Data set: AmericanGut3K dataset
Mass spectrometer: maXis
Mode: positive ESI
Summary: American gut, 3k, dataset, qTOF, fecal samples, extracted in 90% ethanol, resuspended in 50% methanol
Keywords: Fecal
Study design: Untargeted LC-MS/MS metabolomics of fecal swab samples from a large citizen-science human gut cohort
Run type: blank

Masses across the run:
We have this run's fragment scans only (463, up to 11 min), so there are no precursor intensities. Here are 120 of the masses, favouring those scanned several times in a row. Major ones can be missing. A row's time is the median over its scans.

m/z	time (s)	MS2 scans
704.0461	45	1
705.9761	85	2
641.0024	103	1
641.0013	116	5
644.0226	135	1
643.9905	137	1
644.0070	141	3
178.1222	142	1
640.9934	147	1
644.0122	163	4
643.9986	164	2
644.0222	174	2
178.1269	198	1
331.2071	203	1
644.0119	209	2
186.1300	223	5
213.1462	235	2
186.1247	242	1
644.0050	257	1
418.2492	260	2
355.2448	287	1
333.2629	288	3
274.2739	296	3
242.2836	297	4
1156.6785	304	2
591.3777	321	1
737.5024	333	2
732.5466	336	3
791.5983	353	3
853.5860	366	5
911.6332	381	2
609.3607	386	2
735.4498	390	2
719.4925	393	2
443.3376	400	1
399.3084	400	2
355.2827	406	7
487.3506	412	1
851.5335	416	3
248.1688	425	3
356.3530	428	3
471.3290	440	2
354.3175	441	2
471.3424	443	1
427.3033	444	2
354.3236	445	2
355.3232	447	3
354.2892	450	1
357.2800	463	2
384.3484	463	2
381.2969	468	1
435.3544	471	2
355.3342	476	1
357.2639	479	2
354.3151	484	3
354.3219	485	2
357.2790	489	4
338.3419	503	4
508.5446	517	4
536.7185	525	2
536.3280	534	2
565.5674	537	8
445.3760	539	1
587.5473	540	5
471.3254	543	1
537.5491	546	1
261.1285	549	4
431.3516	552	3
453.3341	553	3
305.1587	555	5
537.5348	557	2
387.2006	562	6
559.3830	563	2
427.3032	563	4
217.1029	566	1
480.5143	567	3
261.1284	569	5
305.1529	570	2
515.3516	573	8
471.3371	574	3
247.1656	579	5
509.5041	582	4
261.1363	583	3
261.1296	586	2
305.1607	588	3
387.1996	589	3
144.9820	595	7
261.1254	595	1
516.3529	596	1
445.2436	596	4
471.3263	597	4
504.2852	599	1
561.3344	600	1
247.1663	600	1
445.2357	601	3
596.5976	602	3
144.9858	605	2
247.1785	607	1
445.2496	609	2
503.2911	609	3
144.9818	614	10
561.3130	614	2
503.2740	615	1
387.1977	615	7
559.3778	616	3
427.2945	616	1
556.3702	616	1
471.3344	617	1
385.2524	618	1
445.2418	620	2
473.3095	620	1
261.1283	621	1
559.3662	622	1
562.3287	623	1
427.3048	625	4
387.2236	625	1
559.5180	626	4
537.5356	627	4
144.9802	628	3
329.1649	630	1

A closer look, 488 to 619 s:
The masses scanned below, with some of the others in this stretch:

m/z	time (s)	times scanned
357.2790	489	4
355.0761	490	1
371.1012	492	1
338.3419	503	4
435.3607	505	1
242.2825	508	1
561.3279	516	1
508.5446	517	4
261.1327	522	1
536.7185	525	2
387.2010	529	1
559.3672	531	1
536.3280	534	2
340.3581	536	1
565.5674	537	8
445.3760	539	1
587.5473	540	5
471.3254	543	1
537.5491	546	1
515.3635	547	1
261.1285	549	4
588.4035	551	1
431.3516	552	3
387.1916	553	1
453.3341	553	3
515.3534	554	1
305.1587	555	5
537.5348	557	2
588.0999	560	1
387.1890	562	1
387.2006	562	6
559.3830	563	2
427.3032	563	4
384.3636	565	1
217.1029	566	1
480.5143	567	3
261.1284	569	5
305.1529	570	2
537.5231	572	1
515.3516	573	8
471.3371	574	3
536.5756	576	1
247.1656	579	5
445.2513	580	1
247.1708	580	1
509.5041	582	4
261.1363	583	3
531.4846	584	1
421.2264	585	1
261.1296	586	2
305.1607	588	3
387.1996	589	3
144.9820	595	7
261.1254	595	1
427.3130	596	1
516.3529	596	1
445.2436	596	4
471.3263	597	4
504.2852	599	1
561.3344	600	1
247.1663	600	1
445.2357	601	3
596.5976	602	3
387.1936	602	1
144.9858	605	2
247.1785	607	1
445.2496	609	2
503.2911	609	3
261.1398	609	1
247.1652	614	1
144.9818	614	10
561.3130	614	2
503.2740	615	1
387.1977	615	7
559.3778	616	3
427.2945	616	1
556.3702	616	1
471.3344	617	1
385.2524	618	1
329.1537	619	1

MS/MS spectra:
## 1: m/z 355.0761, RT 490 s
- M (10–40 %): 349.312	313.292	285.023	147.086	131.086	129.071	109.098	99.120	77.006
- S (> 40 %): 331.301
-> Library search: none. No formula scored well. Low-mass fragments fit 131.086 C10H11+, 129.071 C10H9+.

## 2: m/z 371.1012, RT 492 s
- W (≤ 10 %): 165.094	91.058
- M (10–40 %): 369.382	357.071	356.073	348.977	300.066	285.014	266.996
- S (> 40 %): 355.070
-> Likely siloxane background ion.

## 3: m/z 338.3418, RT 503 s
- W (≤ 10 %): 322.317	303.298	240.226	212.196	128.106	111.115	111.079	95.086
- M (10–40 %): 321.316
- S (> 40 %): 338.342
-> Likely formula C22H43NO ([M+H]+, ion C22H44NO+).

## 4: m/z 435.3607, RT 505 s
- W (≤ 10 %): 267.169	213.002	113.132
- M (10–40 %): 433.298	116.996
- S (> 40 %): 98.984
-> Likely formula C24H51O4P ([M+H]+, ion C24H52O4P+). A better scan would help confirm this.
Chance of each structure for C24H51O4P [M+H]+: Tris(2-ethylhexyl)phosphate, CCCCC(CC)COP(=O)(OCC(CC)CCCC)OCC(CC)CCCC, p=0.35; didodecyl hydrogen phosphate, CCCCCCCCCCCCOP(=O)(O)OCCCCCCCCCCCC, p=0.06; trioctyl phosphate, CCCCCCCCOP(=O)(OCCCCCCCC)OCCCCCCCC, p=0.03; not listed, p=0.56
Peak formulas, by exact mass: m/z 98.984 H4O4P+

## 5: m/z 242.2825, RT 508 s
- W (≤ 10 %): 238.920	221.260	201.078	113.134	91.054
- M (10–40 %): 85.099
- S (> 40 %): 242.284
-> Ion formula C16H36N+; adduct and structure open. A better scan would help confirm this.

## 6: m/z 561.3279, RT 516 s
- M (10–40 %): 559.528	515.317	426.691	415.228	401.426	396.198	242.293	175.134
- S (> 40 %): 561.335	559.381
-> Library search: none. No formula scored well.

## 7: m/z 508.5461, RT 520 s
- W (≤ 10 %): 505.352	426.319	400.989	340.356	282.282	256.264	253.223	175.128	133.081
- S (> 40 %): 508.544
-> Best ion formula, uncertain: C34H70NO+.

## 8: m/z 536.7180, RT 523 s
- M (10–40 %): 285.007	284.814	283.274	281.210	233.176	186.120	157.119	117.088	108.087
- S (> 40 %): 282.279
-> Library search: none. No formula scored well.

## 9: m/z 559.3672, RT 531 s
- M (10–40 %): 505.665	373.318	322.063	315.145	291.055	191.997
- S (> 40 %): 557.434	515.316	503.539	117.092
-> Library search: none. No formula scored well. Low-mass fragments fit 117.092 C6H13O2+.

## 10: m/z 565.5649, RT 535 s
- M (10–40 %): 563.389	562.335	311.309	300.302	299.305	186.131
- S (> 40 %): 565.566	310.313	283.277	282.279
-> Ion formula C36H73N2O2+; adduct and structure open. A better scan would help confirm this.

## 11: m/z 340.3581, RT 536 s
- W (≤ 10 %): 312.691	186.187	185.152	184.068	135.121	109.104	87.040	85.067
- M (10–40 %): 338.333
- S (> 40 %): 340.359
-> Best ion formula, uncertain: C22H46NO+. A better scan would help confirm this.

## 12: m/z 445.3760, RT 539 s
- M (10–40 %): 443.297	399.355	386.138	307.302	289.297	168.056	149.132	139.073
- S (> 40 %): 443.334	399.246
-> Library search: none. No formula scored well. Low-mass fragments fit 149.132 C11H17+.

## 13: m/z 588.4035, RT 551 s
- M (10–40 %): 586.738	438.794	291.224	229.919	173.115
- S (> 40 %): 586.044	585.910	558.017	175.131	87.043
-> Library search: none. No formula scored well. Low-mass fragments fit 87.043 C4H7O2+.

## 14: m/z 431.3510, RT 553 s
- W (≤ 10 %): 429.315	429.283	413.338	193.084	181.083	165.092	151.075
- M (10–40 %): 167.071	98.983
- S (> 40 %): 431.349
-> Ion formula C28H47O3+; adduct and structure open. A better scan would help confirm this.

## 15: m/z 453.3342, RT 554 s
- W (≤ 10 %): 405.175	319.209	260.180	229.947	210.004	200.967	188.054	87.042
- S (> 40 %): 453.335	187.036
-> Ion formula C30H45O3+; adduct and structure open. A better scan would help confirm this.

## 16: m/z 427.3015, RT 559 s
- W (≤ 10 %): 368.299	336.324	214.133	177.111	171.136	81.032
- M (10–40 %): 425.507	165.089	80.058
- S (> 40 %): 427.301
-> Best ion formula, uncertain: C22H44NaO6+. A better scan would help confirm this.

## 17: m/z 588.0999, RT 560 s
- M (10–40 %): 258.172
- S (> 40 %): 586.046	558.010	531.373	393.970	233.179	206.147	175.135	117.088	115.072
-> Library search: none. No formula scored well.

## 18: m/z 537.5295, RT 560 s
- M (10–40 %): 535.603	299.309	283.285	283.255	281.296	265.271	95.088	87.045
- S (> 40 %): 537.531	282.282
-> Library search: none. No formula scored well. Low-mass fragments fit 87.045 C4H7O2+.

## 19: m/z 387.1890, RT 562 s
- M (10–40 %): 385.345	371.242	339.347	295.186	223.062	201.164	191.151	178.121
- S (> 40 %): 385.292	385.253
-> Best ion formula, uncertain: C21H27N2O5+. A better scan would help confirm this.

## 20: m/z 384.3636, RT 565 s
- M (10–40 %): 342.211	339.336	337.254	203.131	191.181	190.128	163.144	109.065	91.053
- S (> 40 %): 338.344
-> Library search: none. No formula scored well. Low-mass fragments fit 163.144 C7H19N2O2+, 91.053 C7H7+.

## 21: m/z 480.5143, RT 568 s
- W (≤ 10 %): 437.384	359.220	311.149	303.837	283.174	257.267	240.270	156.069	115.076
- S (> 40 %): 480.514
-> Best ion formula, uncertain: C32H66NO+. A better scan would help confirm this.

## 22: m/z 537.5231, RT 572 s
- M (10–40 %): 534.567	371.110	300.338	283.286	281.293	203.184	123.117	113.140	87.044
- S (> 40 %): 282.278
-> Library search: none. No formula scored well. Low-mass fragments fit 123.117 C9H15+, 87.044 C4H7O2+.

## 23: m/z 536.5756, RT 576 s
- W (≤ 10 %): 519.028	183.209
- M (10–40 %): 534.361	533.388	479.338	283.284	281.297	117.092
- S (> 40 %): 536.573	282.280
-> Best ion formula, uncertain: C36H74NO+.
Peak formulas, by exact mass: m/z 282.280 C18H36NO+; m/z 536.573 C36H74NO+ precursor

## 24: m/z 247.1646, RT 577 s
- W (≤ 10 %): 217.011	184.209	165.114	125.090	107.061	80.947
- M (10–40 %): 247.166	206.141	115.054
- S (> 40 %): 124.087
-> Ion formula C11H23N2O4+; adduct and structure open. A better scan would help confirm this. Much of the strong signal is not assigned to this ion.

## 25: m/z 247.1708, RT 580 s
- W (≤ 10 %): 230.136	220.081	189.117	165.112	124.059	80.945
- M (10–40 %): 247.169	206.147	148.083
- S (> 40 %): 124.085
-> Best ion formula, uncertain: C16H23O2+. A better scan would help confirm this. Much of the strong signal is not assigned to this ion.

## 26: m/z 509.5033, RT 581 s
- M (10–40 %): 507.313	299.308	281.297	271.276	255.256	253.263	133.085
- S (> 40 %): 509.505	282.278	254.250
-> Best ion formula, uncertain: C32H65N2O2+. A better scan would help confirm this.

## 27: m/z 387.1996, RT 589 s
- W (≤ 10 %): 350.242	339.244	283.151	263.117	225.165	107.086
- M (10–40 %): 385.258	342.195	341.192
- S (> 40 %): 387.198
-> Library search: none. No formula scored well. Low-mass fragments fit 107.086 C8H11+.

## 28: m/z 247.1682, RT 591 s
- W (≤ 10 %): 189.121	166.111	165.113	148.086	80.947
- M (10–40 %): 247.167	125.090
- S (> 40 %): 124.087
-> Best ion formula, uncertain: C16H23O2+. A better scan would help confirm this.

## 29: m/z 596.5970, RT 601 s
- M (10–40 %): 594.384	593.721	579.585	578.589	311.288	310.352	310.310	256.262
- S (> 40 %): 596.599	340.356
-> Ion formula C38H78NO3+; adduct and structure open.

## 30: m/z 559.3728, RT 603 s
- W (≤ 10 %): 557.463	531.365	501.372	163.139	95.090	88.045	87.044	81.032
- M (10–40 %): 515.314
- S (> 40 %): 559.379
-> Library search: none. No formula scored well. Low-mass fragments fit 87.044 C4H7O2+.

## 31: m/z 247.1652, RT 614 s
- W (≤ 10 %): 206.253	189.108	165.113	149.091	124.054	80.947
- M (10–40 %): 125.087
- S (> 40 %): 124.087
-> Ion formula C11H23N2O4+; adduct and structure open. A better scan would help confirm this.
Peak formulas, by exact mass: m/z 165.113 C7H17O4+ (loss of C4H6N2)

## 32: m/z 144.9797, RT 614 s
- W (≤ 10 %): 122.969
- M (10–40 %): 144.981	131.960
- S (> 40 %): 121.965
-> Likely inorganic or metal-containing ion.

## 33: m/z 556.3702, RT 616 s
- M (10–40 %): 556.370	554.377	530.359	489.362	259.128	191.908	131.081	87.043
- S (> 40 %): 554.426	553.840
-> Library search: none. No formula scored well. Low-mass fragments fit 131.081 C5H11N2O2+, 87.043 C4H7O2+.

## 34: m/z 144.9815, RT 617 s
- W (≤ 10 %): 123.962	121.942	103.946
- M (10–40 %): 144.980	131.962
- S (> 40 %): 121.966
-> Likely inorganic or metal-containing ion.

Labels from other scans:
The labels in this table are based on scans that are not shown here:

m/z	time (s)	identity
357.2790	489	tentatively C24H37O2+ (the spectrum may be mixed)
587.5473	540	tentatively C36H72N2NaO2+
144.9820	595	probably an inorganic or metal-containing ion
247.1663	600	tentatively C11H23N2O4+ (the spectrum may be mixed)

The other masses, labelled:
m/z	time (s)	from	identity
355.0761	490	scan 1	unknown
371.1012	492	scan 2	probably a siloxane background ion
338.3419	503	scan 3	probably C22H43NO [M+H]+
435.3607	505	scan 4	probably C24H51O4P [M+H]+
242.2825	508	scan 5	probably C16H36N+
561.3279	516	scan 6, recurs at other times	unknown (perhaps background, or a peak's tail)
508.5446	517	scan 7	tentatively C34H70NO+
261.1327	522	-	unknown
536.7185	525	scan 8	unknown
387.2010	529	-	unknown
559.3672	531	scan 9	unknown
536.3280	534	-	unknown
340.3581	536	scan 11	tentatively C22H46NO+
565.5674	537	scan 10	probably C36H73N2O2+
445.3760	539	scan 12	unknown
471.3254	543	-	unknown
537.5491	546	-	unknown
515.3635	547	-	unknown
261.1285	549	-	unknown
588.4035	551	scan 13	unknown
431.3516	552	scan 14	probably C28H47O3+
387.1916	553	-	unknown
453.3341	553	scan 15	probably C30H45O3+
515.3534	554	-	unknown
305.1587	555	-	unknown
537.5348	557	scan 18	unknown
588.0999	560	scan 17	unknown
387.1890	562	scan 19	tentatively C21H27N2O5+
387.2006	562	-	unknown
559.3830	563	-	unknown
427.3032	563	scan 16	tentatively C22H44NaO6+
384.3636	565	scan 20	unknown
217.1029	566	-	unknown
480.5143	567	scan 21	tentatively C32H66NO+
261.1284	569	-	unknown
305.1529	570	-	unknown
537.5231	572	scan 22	unknown
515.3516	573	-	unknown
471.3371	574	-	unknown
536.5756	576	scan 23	tentatively C36H74NO+
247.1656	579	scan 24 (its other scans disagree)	probably C11H23N2O4+ (the spectrum may be mixed)
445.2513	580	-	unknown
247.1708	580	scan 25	tentatively C16H23O2+ (the spectrum may be mixed)
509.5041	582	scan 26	tentatively C32H65N2O2+
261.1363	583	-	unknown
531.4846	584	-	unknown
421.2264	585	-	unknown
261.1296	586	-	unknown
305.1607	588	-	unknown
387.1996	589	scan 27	unknown
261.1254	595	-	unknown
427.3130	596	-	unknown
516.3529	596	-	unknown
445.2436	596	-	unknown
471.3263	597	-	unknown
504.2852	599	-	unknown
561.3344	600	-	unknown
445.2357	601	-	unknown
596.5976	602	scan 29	probably C38H78NO3+
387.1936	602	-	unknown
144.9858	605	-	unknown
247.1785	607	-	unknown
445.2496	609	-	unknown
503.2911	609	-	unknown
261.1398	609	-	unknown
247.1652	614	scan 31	probably C11H23N2O4+
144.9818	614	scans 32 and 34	probably an inorganic or metal-containing ion
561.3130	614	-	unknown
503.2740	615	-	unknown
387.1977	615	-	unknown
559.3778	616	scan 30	unknown
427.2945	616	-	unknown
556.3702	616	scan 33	unknown
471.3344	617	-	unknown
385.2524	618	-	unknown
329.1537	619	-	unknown